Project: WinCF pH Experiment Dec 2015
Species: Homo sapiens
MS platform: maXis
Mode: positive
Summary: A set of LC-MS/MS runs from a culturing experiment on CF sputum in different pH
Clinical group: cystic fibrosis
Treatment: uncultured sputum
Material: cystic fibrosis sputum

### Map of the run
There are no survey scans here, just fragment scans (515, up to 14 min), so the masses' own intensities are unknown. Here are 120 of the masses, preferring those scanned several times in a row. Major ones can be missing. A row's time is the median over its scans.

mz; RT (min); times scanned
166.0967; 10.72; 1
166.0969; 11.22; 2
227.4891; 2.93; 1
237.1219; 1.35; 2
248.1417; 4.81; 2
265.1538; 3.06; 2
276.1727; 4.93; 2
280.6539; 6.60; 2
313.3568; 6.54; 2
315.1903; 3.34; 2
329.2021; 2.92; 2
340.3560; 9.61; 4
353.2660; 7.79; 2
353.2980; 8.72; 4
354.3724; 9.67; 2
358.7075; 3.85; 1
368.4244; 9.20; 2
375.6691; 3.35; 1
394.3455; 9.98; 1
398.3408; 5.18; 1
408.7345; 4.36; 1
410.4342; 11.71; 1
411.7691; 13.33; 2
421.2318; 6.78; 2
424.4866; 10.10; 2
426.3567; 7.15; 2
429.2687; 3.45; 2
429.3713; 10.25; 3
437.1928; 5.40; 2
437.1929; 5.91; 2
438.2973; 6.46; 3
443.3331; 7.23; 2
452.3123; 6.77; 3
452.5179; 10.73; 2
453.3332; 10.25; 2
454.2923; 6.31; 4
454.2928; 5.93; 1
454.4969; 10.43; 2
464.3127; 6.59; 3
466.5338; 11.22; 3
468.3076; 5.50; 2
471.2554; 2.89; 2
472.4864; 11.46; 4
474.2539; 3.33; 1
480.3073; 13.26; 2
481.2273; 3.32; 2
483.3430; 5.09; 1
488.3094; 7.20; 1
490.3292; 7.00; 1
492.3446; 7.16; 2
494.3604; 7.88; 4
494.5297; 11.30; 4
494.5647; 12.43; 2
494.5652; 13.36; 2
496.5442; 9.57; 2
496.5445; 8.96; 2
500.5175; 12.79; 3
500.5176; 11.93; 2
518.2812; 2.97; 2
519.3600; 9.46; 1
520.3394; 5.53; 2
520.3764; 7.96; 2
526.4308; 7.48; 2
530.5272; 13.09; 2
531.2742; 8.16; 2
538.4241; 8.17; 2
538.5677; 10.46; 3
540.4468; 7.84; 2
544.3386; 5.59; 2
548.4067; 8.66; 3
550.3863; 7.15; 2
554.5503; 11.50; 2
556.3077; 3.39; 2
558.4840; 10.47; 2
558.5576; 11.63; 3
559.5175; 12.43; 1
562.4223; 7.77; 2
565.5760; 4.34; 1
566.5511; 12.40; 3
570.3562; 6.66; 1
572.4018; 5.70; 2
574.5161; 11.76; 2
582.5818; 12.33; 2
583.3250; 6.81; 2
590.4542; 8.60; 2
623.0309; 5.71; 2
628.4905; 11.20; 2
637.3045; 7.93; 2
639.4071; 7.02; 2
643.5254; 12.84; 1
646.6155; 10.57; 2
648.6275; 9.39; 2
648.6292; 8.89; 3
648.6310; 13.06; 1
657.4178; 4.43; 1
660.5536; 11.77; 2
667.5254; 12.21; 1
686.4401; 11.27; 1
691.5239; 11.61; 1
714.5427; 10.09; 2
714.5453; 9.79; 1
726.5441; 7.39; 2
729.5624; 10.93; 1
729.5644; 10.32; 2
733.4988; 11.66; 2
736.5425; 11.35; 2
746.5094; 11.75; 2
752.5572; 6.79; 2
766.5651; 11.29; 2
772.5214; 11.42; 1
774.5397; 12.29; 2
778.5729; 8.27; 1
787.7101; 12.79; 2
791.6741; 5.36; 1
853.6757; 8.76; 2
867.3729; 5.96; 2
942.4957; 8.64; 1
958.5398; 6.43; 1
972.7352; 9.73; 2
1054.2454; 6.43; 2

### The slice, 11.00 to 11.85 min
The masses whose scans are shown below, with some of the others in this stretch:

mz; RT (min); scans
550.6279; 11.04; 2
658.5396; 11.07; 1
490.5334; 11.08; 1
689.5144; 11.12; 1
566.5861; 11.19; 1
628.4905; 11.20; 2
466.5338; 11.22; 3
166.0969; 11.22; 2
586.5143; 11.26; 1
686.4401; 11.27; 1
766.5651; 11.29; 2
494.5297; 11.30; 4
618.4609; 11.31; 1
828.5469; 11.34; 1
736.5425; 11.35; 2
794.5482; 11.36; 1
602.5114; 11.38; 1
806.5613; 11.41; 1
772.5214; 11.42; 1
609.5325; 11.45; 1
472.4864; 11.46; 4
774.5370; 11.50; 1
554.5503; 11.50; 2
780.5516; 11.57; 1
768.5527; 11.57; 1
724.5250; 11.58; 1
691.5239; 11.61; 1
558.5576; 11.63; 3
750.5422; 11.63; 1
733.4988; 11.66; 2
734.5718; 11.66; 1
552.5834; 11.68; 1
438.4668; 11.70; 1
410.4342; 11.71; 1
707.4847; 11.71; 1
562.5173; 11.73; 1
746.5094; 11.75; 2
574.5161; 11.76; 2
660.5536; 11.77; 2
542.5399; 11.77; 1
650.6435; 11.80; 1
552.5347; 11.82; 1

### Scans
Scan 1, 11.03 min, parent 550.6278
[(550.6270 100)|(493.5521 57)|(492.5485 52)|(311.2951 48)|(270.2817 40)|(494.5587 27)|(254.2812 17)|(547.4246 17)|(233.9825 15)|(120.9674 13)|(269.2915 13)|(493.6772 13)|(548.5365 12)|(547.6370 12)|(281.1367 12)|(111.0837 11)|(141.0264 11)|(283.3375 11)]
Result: Best ion formula, uncertain: C38H80N+. Some main peaks are unassigned, so the spectrum may be mixed.

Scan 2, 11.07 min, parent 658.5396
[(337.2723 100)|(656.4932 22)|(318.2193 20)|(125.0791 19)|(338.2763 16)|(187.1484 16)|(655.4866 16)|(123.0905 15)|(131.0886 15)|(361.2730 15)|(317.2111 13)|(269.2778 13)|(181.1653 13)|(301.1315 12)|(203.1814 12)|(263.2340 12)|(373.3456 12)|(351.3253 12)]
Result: Likely formula C41H68O5 ([M+NH4]+, ion C41H72NO5+).

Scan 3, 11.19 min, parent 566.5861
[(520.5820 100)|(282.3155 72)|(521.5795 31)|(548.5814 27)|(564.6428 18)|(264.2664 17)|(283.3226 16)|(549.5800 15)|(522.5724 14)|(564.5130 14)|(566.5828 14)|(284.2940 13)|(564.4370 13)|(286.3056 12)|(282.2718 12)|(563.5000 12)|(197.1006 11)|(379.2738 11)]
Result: Best ion formula, uncertain: C37H76NO2+. Confidence 0.60.
Peak formulas, by exact mass:
m/z 264.2664 C18H34N+
m/z 282.3155 C19H40N+
m/z 284.2940 C18H38NO+
m/z 520.5820 C36H74N+ loss of CH2O2
m/z 566.5828 C37H76NO2+ (precursor)

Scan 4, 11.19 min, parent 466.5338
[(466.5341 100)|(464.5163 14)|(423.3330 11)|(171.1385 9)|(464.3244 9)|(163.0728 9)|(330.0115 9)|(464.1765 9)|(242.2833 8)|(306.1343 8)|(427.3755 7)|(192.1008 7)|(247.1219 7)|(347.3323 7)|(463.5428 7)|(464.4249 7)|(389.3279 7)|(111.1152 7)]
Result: Best ion formula, uncertain: C32H68N+. A better scan would help confirm this.

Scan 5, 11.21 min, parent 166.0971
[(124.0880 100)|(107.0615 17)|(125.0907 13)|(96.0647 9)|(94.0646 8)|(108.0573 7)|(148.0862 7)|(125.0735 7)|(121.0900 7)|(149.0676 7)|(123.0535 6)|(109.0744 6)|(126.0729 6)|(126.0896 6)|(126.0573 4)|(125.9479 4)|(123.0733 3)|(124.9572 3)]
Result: Best ion formula, uncertain: C8H12N3O+. A better scan would help confirm this.

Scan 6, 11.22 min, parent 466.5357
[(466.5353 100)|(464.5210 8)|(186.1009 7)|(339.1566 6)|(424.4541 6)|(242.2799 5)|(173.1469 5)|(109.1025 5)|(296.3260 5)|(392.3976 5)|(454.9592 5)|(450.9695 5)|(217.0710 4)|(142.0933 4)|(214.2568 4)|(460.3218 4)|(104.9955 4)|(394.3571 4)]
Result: Best ion formula, uncertain: C32H68N+. A better scan would help confirm this.

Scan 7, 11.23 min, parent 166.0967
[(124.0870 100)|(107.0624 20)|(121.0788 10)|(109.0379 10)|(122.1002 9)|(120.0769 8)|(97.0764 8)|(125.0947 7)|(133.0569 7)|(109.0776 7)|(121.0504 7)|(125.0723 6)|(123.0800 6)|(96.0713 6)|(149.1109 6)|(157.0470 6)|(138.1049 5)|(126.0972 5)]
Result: Likely formula C8H11N3O ([M+H]+, ion C8H12N3O+). A better scan would help confirm this. Confidence 0.87.
Peak formulas, by exact mass:
m/z 97.0764 C5H9N2+ loss of C3H3NO
m/z 124.0870 C6H10N3+ loss of C2H2O

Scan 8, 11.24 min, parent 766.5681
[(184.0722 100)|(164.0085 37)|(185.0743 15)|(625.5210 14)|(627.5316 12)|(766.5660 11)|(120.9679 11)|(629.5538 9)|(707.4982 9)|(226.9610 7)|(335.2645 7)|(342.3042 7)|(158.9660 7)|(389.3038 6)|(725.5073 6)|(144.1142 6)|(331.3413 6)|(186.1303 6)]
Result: Best ion formula, uncertain: C44H81NO7P+. Confidence 0.82. Likely class: Glycerophospholipids.
Peak formulas, by exact mass:
m/z 120.9679 C2H2O4P+
m/z 389.3038 C25H41O3+
m/z 625.5210 C41H69O4+
m/z 627.5316 C41H71O4+ loss of C3H10NO3P
m/z 707.4982 C41H72O7P+ loss of C3H9N
m/z 766.5660 C44H81NO7P+ (precursor)

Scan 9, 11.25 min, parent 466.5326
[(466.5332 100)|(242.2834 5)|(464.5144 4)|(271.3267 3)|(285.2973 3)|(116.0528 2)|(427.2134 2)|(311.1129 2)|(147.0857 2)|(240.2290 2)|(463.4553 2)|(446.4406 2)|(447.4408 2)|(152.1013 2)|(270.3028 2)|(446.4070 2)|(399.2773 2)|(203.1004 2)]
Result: Best ion formula, uncertain: C32H68N+.

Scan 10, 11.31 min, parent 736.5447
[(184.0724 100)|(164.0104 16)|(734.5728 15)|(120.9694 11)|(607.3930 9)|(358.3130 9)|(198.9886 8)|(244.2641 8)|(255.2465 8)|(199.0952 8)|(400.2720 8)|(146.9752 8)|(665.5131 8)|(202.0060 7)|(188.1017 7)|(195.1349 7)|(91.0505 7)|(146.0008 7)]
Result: A weak lead: PS O-33:0, C39H78NO9P, [M+H]+. A better scan would help confirm this. Confidence 0.60.
Peak formulas, by exact mass:
m/z 164.0104 C4H7NO4P+
m/z 199.0952 C10H15O4+
m/z 244.2641 C15H34NO+
m/z 607.3930 C31H60O9P+ loss of C8H19N

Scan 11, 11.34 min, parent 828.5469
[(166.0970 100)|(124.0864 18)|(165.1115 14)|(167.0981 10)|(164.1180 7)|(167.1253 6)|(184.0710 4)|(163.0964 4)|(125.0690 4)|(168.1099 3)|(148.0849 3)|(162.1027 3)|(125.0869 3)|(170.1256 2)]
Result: Best ion formula, uncertain: C46H80NNaO8P+. Another ion of the same compound would help confirm this. Confidence 0.52.
Peak formulas, by exact mass:
m/z 165.1115 C7H17O4+

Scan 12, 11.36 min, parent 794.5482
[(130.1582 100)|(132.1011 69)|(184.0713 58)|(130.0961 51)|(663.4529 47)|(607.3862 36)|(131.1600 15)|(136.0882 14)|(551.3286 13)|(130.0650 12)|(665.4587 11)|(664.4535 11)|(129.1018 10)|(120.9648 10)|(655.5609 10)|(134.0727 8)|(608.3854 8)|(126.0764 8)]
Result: Fragments with one fitting formula: 130.1582 C8H20N+, 130.0961 C5H12N3O+, 130.0650 C9H8N+. No formula scored well. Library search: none.

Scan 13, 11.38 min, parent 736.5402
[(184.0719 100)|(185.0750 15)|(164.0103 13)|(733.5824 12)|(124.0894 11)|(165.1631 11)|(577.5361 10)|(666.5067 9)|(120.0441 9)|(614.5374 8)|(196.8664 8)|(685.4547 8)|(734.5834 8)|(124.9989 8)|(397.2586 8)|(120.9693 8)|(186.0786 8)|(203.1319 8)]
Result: A weak lead: PS O-33:0, C39H78NO9P, [M+H]+. A better scan would help confirm this. Confidence 0.52.
Peak formulas, by exact mass:
m/z 120.0441 C7H6NO+
m/z 124.9989 C2H6O4P+
m/z 164.0103 C4H7NO4P+
m/z 165.1631 C12H21+
m/z 397.2586 C22H37O6+
m/z 666.5067 C35H73NO8P+ loss of C4H6O

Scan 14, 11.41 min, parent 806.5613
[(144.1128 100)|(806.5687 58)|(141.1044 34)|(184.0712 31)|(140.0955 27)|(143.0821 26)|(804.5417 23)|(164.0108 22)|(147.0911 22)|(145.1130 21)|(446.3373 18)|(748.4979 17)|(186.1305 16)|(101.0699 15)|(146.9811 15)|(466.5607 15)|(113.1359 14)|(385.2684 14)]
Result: A weak lead: PC 38:6, C46H80NO8P, [M+H]+. A better scan would help confirm this. Confidence 0.69.
Peak formulas, by exact mass:
m/z 164.0108 C4H7NO4P+
m/z 385.2684 C18H42O6P+
m/z 446.3373 C24H49NO4P+
m/z 748.4979 C43H73O8P+•
m/z 806.5687 C46H81NO8P+ (precursor)

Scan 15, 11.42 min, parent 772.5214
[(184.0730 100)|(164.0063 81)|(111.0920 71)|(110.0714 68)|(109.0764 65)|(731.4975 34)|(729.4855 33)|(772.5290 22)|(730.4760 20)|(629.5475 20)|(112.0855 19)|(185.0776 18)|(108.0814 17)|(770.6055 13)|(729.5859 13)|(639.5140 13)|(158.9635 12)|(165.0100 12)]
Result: Mass differences fit C3H6 to 730.4760. Fragments with one fitting formula: 111.0920 C6H11N2+, 109.0764 C6H9N2+, 108.0814 C7H10N+. No formula scored well. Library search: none.

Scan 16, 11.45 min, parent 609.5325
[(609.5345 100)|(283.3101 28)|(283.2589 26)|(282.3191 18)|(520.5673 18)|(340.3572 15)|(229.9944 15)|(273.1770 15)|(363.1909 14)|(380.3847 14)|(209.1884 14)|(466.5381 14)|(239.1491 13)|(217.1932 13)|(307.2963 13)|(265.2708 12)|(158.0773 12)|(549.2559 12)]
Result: Best ion formula, uncertain: C38H70N2NaO2+. Another ion of the same compound would help confirm this.

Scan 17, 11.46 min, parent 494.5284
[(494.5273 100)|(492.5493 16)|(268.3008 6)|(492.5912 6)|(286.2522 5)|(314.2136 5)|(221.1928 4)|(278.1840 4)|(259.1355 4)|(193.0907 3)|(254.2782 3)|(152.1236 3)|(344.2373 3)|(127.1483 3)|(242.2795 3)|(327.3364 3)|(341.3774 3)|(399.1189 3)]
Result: Fragments with one fitting formula: 127.1483 C9H19+. No formula scored well. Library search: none.

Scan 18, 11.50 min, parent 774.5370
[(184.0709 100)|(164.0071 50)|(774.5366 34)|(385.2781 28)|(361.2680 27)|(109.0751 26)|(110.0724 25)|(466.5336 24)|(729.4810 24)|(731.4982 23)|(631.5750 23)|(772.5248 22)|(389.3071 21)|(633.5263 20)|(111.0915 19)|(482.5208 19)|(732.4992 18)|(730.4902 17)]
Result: Best ion formula, uncertain: C45H77NO7P+.

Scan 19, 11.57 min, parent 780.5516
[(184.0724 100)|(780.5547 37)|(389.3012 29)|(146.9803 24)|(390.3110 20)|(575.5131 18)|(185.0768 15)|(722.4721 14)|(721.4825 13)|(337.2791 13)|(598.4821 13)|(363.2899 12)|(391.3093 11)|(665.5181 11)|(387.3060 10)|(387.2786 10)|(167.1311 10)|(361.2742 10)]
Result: Likely formula C44H78NO8P ([M+H]+, ion C44H79NO8P+). Confidence 0.75. Likely class: Glycerophospholipids.
Peak formulas, by exact mass:
m/z 361.2742 C23H37O3+
m/z 363.2899 C23H39O3+
m/z 387.3060 C29H39+
m/z 389.3012 C25H41O3+
m/z 390.3110 C21H45NO3P+
m/z 721.4825 C41H70O8P+ loss of C3H9N
m/z 722.4721 C40H69NO8P+ loss of C4H10
m/z 780.5547 C44H79NO8P+ (precursor)

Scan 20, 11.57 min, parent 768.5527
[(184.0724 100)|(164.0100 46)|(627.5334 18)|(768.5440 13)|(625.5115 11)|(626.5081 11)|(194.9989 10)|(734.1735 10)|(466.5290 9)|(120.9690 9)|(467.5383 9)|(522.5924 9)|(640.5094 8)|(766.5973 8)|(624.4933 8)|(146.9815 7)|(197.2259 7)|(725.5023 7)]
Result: Best ion formula, uncertain: C43H79NO8P+. Confidence 0.75. Likely class: Glycerophospholipids.
Peak formulas, by exact mass:
m/z 120.9690 C2H2O4P+
m/z 164.0100 C4H7NO4P+
m/z 197.2259 C14H29+
m/z 627.5334 C41H71O4+ loss of C2H8NO4P
m/z 768.5440 C43H79NO8P+ (precursor)

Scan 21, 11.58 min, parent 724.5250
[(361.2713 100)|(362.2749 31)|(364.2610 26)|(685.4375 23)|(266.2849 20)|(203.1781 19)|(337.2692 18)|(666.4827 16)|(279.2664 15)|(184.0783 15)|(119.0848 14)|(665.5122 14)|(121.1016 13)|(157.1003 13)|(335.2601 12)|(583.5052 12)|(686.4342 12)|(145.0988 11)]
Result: Ion formula C41H75NO7P+; adduct and structure open. Confidence 0.99. Likely class: Glycerophospholipids.
Peak formulas, by exact mass:
m/z 119.0848 C9H11+
m/z 121.1016 C9H13+
m/z 157.1003 C12H13+
m/z 203.1781 C15H23+
m/z 266.2849 C18H36N+
m/z 279.2664 C19H35O+
m/z 335.2601 C24H33N+•
m/z 361.2713 C23H37O3+
m/z 583.5052 C39H67O3+ loss of C2H8NO4P
m/z 665.5122 C39H72NO5P+•
m/z 666.4827 C38H69NO6P+ loss of C3H6O

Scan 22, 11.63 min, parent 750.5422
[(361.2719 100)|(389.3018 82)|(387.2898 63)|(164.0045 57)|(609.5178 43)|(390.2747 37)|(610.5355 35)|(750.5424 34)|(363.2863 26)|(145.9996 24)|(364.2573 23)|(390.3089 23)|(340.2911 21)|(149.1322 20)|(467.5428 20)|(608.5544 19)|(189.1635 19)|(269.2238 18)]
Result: A weak lead: PE O-38:6, C43H76NO7P, [M+H]+. Confidence 0.57.
Peak formulas, by exact mass:
m/z 145.9996 C4H5NO3P+
m/z 149.1322 C11H17+
m/z 189.1635 C14H21+
m/z 269.2238 C20H29+
m/z 361.2719 C23H37O3+
m/z 363.2863 C23H39O3+
m/z 364.2573 C18H39NO4P+
m/z 387.2898 C25H39O3+
m/z 389.3018 C25H41O3+
m/z 390.2747 C20H41NO4P+
m/z 390.3089 C21H45NO3P+
m/z 750.5424 C43H77NO7P+ (precursor)

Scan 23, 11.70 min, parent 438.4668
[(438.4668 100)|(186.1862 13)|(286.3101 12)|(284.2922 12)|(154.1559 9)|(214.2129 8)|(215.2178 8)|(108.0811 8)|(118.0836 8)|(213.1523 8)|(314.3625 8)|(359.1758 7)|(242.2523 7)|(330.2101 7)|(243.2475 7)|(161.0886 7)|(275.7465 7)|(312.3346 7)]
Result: Best ion formula, uncertain: C29H60NO+. A better scan would help confirm this.

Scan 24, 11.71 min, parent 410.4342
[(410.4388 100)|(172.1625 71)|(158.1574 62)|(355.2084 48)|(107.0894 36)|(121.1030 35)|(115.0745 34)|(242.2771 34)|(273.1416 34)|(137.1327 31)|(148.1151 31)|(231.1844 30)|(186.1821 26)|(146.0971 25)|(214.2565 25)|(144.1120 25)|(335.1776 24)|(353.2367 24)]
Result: Fragments with one fitting formula: 144.1120 C6H14N3O+, 137.1327 C10H17+. No formula scored well. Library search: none.

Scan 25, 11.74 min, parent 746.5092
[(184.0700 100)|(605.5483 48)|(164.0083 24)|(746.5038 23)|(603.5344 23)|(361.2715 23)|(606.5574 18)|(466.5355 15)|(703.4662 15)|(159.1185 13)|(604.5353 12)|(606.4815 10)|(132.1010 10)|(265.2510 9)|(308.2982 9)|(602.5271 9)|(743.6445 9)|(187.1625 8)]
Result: Best ion formula, uncertain: C43H73NO7P+.

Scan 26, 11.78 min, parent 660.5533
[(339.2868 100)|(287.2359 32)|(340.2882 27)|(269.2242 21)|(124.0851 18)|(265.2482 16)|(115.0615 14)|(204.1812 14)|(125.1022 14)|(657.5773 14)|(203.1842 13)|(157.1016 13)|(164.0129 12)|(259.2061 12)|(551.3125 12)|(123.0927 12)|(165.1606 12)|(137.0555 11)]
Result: Likely formula C41H70O5 ([M+NH4]+, ion C41H74NO5+).

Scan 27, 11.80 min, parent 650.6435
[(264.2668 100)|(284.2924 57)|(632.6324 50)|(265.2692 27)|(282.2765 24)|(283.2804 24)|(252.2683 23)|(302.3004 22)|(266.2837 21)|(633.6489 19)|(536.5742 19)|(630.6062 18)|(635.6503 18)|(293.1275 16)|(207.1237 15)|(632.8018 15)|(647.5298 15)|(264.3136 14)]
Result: Cer 18:1;O2/24:0, C42H83NO3, [M+H]+; ceramide by its class-specific fragments.
Peak formulas, by exact mass:
m/z 252.2683 C17H34N+
m/z 264.2668 C18H34N+
m/z 266.2837 C18H36N+
m/z 282.2765 C18H36NO+
m/z 284.2924 C18H38NO+
m/z 536.5742 C36H74NO+ loss of C6H10O2
m/z 632.6324 C42H82NO2+ loss of H2O

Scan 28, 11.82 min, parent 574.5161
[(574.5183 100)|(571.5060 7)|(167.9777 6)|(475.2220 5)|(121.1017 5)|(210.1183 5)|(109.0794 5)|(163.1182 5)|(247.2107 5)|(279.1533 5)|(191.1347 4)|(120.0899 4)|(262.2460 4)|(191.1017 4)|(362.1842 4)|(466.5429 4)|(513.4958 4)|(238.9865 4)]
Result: Best ion formula, uncertain: C35H69NNaO3+. Another ion of the same compound would help confirm this.

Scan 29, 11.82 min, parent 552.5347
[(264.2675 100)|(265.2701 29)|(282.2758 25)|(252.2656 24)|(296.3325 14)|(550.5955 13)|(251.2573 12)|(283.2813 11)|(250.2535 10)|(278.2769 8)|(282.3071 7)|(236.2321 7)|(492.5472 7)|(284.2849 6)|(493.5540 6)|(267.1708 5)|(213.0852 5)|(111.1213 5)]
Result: Lipid: Cer 18:1;O2/17:0 (C35H69NO3, [M+H]+). Double-bond positions are not determined.
Peak formulas, by exact mass:
m/z 250.2535 C17H32N+
m/z 264.2675 C18H34N+

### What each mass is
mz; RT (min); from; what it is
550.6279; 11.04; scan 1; tentatively C38H80N+ (the spectrum may be mixed)
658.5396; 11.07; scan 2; probably C41H68O5 [M+NH4]+
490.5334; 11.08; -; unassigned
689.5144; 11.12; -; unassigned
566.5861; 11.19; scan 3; tentatively C37H76NO2+
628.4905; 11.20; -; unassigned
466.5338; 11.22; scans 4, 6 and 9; tentatively C32H68N+
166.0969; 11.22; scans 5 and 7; probably C8H11N3O [M+H]+
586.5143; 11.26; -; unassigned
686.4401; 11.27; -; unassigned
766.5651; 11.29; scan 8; tentatively C44H81NO7P+
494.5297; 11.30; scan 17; unassigned
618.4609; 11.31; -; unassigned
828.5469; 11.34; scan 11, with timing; probably [M+Na]+ of the molecule that gives 806.5613 (tentatively PC 38:6)
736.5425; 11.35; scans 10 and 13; tentatively PS O-33:0, C39H78NO9P [M+H]+
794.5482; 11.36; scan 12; unassigned
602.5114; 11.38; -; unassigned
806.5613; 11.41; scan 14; tentatively PC 38:6, C46H80NO8P [M+H]+
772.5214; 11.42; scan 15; unassigned
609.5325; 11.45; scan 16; tentatively C38H70N2NaO2+
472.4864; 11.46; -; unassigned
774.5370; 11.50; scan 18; tentatively C45H77NO7P+
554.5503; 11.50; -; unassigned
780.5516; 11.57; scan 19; probably C44H78NO8P [M+H]+
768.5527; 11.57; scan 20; tentatively C43H79NO8P+
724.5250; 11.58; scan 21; C41H75NO7P+
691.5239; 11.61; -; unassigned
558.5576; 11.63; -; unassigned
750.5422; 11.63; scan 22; tentatively PE O-38:6, C43H76NO7P [M+H]+
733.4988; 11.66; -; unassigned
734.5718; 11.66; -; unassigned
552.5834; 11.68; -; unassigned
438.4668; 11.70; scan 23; tentatively C29H60NO+
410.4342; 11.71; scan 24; unassigned
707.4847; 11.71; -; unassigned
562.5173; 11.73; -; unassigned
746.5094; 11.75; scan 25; tentatively C43H73NO7P+
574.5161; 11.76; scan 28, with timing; probably [M+Na]+ of the molecule that gives 552.5347 (Cer 18:1;O2/17:0)
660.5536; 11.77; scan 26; probably C41H70O5 [M+NH4]+
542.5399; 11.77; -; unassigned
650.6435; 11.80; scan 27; Cer 18:1;O2/24:0, C42H83NO3 [M+H]+
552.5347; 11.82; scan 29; Cer 18:1;O2/17:0, C35H69NO3 [M+H]+

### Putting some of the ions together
- At 11.41 min, 2 masses probably come from one molecule, tentatively PC 38:6 (C46H80NO8P): 806.5613 [M+H]+ and 828.5469 [M+Na]+.
- At 11.82 min, 2 masses probably come from one molecule, Cer 18:1;O2/17:0 (C35H69NO3): 552.5347 [M+H]+ and 574.5161 [M+Na]+.